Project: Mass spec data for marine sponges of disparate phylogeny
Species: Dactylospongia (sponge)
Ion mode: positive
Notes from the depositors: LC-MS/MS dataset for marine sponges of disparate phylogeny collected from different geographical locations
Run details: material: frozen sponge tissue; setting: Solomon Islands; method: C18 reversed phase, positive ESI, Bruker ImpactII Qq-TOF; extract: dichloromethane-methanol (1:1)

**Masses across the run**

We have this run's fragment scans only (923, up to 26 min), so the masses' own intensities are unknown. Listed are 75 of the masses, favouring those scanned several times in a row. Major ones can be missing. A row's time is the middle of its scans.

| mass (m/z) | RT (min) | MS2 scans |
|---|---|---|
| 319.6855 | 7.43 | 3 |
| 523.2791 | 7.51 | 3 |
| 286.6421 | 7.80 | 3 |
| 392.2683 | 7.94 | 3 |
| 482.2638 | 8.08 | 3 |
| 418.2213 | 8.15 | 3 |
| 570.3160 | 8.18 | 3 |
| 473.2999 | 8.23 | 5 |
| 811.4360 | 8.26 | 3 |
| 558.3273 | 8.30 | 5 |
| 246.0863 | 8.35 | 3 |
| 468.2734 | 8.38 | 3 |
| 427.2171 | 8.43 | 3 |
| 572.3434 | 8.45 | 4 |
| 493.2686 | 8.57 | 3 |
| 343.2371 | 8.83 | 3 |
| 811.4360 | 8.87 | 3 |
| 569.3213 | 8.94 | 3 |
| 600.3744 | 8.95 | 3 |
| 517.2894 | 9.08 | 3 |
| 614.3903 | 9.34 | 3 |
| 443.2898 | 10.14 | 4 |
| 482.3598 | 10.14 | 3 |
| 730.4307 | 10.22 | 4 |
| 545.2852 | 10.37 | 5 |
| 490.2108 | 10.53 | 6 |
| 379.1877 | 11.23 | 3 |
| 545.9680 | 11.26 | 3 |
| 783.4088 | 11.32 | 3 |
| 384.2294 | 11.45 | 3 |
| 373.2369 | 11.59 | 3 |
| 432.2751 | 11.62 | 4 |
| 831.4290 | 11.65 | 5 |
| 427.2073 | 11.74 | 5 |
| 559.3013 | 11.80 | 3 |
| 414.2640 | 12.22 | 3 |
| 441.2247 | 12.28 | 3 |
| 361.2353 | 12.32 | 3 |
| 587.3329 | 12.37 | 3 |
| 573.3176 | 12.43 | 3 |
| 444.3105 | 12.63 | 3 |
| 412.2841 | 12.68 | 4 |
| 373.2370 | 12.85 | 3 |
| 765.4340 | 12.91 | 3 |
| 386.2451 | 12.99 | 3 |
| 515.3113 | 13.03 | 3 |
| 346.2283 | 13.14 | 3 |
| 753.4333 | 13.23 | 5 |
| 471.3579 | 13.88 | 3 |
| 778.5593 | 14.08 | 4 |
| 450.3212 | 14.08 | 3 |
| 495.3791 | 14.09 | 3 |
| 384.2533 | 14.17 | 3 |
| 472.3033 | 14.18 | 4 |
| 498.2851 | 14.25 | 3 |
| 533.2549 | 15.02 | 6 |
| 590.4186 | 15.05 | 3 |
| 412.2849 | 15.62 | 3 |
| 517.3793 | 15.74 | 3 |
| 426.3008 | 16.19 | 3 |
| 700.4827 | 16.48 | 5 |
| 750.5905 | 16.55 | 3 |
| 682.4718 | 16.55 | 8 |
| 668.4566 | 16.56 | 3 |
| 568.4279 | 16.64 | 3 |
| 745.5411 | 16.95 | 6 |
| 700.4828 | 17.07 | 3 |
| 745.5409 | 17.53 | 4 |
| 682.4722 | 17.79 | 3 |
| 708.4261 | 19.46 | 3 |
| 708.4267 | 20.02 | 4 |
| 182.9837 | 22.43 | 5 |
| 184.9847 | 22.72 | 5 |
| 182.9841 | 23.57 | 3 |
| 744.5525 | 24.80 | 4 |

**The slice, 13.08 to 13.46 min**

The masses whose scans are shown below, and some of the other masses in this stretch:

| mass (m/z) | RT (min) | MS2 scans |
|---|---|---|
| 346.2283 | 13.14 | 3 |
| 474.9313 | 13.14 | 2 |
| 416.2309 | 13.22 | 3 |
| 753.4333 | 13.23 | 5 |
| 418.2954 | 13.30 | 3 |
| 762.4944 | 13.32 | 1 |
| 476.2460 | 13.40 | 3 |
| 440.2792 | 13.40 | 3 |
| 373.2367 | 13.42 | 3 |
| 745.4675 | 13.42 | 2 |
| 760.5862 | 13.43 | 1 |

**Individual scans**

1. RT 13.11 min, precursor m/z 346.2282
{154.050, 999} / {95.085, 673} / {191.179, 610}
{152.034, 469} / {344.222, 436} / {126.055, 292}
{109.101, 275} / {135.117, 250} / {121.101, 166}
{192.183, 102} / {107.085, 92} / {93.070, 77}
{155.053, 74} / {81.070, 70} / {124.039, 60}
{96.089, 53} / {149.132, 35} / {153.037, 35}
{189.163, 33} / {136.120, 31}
Small ions: 109.101 C8H13+, 107.085 C8H11+, 95.085 C7H11+, 93.070 C7H9+, 81.070 C6H9+.

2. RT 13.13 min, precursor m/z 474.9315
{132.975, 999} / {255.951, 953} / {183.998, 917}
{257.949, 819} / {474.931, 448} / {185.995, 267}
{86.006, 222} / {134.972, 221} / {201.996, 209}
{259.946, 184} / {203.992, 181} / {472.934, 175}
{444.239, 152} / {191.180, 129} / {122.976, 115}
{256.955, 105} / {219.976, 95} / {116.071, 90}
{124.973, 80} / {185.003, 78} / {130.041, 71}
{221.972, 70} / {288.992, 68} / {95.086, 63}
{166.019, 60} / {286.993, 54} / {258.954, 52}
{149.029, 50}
Small ions: 116.071 C5H10NO2+, 95.086 C7H11+.

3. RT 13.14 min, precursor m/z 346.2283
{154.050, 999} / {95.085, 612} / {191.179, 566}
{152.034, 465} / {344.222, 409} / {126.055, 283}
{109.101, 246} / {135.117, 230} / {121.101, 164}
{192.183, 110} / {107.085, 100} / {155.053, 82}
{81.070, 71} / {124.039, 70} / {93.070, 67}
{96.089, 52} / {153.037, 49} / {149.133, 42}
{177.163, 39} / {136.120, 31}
Small ions: 109.101 C8H13+, 107.085 C8H11+, 95.085 C7H11+, 93.070 C7H9+, 81.070 C6H9+.

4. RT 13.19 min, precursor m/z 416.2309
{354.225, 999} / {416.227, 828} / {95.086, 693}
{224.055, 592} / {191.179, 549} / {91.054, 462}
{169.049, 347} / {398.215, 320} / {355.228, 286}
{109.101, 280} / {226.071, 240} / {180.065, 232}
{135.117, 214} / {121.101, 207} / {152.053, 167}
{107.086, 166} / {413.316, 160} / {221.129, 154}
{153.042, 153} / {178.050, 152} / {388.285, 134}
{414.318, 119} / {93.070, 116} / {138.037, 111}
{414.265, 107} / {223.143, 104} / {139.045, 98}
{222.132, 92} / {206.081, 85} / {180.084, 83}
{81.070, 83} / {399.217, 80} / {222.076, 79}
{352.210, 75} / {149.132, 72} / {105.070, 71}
Small ions: 109.101 C8H13+, 107.086 C8H11+, 105.070 C8H9+, 95.086 C7H11+, 93.070 C7H9+, 91.054 C7H7+, 81.070 C6H9+. Commonly read as 91.054 (benzyl or tropylium), though other structures fit.

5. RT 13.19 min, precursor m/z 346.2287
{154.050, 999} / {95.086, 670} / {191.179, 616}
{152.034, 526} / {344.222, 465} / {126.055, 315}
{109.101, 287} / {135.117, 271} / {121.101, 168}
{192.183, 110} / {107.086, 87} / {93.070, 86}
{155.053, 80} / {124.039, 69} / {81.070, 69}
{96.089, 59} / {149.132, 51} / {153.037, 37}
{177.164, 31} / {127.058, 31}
Small ions: 149.132 C11H17+, 109.101 C8H13+, 107.086 C8H11+, 95.086 C7H11+, 93.070 C7H9+, 81.070 C6H9+.

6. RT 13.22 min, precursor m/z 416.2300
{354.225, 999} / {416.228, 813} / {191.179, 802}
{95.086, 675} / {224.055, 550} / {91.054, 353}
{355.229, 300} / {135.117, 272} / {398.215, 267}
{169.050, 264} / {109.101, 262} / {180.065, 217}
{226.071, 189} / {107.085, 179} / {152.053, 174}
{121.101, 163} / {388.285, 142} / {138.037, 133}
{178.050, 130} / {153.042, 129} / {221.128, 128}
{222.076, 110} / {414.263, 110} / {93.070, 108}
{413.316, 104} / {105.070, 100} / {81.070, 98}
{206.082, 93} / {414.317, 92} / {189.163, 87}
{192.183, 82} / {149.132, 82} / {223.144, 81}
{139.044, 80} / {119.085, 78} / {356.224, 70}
Small ions: 149.132 C11H17+, 109.101 C8H13+, 107.085 C8H11+, 105.070 C8H9+, 95.086 C7H11+, 93.070 C7H9+, 91.054 C7H7+, 81.070 C6H9+. Commonly read as 91.054 (benzyl or tropylium), though other structures fit.

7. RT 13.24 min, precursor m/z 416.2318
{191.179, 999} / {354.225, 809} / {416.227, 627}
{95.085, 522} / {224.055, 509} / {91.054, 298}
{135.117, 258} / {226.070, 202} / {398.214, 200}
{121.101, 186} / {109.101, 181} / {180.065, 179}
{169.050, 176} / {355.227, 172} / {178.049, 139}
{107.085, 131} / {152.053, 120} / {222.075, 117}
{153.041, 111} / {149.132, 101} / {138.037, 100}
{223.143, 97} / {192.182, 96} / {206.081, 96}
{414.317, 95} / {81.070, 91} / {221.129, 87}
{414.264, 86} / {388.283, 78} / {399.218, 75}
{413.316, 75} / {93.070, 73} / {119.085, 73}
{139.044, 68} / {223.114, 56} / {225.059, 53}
Small ions: 119.085 C9H11+, 109.101 C8H13+, 107.085 C8H11+, 95.085 C7H11+, 93.070 C7H9+, 91.054 C7H7+, 81.070 C6H9+. Commonly read as 91.054 (benzyl or tropylium), though other structures fit.

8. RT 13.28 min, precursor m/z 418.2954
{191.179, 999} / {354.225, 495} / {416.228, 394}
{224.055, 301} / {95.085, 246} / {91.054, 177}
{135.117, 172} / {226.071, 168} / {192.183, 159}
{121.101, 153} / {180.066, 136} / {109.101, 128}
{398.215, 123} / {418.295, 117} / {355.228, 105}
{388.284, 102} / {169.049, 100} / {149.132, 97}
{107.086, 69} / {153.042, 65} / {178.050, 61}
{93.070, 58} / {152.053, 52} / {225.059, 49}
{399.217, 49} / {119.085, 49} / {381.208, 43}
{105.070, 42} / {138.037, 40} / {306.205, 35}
Tentative composition C25H40NO4+.
Assigned peaks:
91.054 C7H7+
93.070 C7H9+
95.085 C7H11+
105.070 C8H9+
107.086 C8H11+
109.101 C8H13+
119.085 C9H11+
149.132 C11H17+
169.049 C8H9O4+
178.050 C9H8NO3+
180.066 C9H10NO3+
388.284 C24H38NO3+
418.295 precursor

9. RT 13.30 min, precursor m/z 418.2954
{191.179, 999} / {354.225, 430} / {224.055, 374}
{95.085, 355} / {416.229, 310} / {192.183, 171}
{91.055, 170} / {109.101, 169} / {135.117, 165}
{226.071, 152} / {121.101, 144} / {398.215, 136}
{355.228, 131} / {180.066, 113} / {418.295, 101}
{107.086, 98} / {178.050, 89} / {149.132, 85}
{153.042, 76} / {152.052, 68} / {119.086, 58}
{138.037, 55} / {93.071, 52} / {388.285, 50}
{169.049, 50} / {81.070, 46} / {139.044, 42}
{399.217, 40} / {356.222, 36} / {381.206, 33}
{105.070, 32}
Tentative composition C25H40NO4+.
Assigned peaks:
81.070 C6H9+
91.055 C7H7+
93.071 C7H9+
95.085 C7H11+
107.086 C8H11+
109.101 C8H13+
119.086 C9H11+
149.132 C11H17+
169.049 C8H9O4+
178.050 C9H8NO3+
180.066 C9H10NO3+
388.285 C24H38NO3+
418.295 precursor

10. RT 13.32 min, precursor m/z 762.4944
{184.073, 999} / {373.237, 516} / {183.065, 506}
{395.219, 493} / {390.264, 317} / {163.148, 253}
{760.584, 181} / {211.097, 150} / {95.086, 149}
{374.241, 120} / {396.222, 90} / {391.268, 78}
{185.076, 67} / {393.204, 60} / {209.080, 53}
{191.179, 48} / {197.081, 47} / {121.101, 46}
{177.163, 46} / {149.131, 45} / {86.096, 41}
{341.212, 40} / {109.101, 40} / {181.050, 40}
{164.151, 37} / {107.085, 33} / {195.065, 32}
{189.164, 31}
Small ions: 163.148 C12H19+, 95.086 C7H11+.

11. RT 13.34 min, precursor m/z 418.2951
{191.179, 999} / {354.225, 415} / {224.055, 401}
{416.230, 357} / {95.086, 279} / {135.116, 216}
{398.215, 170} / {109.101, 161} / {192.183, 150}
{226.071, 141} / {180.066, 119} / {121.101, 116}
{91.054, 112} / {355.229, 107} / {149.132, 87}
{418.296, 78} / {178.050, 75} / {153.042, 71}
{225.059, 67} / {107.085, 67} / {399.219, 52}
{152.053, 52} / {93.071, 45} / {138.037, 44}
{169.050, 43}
Tentative composition C25H40NO4+.
Assigned peaks:
91.054 C7H7+
93.071 C7H9+
95.086 C7H11+
107.085 C8H11+
109.101 C8H13+
149.132 C11H17+
169.050 C8H9O4+
178.050 C9H8NO3+
180.066 C9H10NO3+
418.296 precursor

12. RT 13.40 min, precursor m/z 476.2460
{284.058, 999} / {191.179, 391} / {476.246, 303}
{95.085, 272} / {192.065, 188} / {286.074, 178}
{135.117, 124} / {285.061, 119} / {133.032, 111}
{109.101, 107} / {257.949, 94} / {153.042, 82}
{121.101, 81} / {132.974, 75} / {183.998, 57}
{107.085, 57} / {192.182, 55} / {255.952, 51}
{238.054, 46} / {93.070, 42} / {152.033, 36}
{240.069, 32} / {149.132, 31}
C26H38NO5S+; most likely C26H37NO5S as [M+H]+. No structure assigned.
Assigned peaks:
93.070 C7H9+
95.085 C7H11+
107.085 C8H11+
109.101 C8H13+
133.032 C5H9O2S+
192.065 C10H10NO3+
238.054 C11H12NO3S+
284.058 C12H14NO5S+
286.074 C12H16NO5S+
476.246 precursor
Possible structures for C26H37NO5S [M+H]+ (probability):
CSCCC(NC1=CC(=O)C(O)=C(CC2(C)C(C)CCC3(C)C(C)=CCCC32)C1=O)C(=O)O (in silico) (0.23)
none of these (0.77)

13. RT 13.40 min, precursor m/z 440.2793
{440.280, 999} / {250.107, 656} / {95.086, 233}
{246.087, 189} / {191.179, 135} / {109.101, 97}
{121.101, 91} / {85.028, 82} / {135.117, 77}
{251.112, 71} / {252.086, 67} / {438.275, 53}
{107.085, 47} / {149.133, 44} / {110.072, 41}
Formula candidates: C27H38NO4+, score 0.65. If right, neutral C27H37NO4, [M+H]+. Assuming C27H38NO4+: assigned product ions: 250.107 C13H16NO4+, 149.133 C11H17+, 109.101 C8H13+, 107.085 C8H11+, 95.086 C7H11+, 85.028 C4H5O2+.

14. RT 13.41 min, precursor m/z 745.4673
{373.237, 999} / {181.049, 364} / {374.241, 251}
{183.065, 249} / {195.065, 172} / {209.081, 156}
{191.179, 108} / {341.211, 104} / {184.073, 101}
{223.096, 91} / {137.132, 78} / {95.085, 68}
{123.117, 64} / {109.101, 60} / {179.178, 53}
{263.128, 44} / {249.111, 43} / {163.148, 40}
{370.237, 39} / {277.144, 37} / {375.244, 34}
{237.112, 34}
Ion formula C46H65O8+; adduct and structure open.
Assigned peaks:
95.085 C7H11+
109.101 C8H13+
123.117 C9H15+
137.132 C10H17+
163.148 C12H19+
179.178 C13H23+
181.049 C9H9O4+
183.065 C9H11O4+
195.065 C10H11O4+
209.081 C11H13O4+
223.096 C12H15O4+
249.111 C14H17O4+
263.128 C15H19O4+
341.211 C22H29O3+
373.237 C23H33O4+

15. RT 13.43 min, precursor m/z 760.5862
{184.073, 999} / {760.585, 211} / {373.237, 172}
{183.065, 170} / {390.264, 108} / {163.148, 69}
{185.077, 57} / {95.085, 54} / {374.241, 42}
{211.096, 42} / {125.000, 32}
Level 3: PC 34:1 | C42H82NO8P | [M+H]+.
Assigned peaks:
95.085 C7H11+
163.148 C12H19+
183.065 C9H11O4+
184.073 C5H15NO4P+
211.096 C11H15O4+
390.264 C23H36NO4+
760.585 precursor

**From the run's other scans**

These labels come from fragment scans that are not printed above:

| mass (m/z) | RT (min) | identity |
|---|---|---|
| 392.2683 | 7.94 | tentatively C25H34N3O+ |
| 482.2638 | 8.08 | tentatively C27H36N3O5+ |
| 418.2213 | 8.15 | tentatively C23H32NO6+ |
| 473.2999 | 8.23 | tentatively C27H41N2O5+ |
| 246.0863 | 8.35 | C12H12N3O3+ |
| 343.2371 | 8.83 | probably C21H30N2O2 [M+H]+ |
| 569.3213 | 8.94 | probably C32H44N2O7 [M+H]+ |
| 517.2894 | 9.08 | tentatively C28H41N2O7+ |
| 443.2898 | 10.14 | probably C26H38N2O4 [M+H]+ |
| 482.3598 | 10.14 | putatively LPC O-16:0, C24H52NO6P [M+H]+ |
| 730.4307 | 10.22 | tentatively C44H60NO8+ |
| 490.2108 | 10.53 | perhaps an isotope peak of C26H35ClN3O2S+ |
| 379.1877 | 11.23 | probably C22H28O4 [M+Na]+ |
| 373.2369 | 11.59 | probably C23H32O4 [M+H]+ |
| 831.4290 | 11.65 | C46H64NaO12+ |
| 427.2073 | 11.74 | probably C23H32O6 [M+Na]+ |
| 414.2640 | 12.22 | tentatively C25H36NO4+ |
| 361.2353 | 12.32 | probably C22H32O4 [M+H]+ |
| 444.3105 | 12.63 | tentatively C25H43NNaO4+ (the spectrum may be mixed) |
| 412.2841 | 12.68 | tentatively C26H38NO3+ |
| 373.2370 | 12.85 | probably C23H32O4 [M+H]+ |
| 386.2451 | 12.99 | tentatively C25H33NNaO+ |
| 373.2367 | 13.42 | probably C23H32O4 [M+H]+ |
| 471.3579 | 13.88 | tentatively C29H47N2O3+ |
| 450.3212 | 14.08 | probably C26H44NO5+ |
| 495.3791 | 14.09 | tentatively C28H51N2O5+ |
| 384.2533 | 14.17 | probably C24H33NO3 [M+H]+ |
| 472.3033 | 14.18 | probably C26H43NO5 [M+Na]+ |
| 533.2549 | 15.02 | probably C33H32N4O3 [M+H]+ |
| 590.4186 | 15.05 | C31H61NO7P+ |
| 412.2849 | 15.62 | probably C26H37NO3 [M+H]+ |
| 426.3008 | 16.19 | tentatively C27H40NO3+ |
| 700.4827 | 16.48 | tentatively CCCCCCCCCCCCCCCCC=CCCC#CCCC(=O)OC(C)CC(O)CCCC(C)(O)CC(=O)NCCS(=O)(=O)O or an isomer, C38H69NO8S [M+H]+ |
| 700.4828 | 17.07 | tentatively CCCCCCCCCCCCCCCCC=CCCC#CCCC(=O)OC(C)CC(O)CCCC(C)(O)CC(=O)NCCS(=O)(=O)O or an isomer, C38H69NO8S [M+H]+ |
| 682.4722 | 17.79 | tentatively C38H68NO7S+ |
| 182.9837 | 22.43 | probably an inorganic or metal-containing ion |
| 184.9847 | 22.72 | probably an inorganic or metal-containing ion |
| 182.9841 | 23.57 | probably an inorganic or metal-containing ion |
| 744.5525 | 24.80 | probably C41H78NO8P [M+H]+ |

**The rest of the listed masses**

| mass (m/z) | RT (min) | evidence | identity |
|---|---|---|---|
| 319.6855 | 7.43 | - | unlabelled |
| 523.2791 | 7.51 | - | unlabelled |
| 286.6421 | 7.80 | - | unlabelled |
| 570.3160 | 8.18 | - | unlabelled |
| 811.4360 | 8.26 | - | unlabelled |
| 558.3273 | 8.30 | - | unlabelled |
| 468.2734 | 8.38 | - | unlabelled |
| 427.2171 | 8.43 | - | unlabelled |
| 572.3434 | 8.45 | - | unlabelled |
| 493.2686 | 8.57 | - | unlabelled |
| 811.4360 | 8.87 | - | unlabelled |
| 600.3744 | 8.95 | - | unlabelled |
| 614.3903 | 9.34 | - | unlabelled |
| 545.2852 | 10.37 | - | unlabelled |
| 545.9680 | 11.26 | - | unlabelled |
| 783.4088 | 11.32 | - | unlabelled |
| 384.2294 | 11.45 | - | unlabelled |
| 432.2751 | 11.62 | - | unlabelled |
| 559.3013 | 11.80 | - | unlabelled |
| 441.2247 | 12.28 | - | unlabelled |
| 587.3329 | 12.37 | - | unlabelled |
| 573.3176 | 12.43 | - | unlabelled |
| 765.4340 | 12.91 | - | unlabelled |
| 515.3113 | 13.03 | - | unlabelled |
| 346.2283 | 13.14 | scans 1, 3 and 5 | unlabelled |
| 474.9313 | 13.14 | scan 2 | unlabelled |
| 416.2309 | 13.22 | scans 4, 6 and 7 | unlabelled |
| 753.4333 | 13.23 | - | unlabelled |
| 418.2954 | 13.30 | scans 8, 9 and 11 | tentatively C25H40NO4+ |
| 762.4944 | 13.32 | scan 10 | unlabelled |
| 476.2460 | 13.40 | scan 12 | probably C26H37NO5S [M+H]+ |
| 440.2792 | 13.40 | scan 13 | unlabelled |
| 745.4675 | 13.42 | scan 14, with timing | probably [2M+H]+ of the molecule that gives 373.2367 (C23H32O4) |
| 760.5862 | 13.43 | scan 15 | PC 34:1, C42H82NO8P [M+H]+ |
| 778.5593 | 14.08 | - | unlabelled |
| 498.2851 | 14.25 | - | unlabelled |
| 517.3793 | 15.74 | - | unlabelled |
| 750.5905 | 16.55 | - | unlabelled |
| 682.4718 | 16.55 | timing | probably [M+H-H2O]+ of the molecule that gives 700.4827 (C38H69NO8S) |
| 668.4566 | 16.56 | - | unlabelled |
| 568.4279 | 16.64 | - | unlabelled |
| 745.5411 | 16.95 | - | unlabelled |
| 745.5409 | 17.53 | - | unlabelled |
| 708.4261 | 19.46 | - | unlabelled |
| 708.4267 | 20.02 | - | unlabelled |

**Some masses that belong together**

- At 13.42 min, 2 masses probably come from one molecule, C23H32O4: 373.2367 [M+H]+ and 745.4675 [2M+H]+.
- At 16.48 min, 2 masses probably come from one molecule, tentatively CCCCCCCCCCCCCCCCC=CCCC#CCCC(=O)OC(C)CC(O)CCCC(C)(O)CC(=O)NCCS(=O)(=O)O or an isomer (C38H69NO8S): 700.4827 [M+H]+ and 682.4718 [M+H-H2O]+.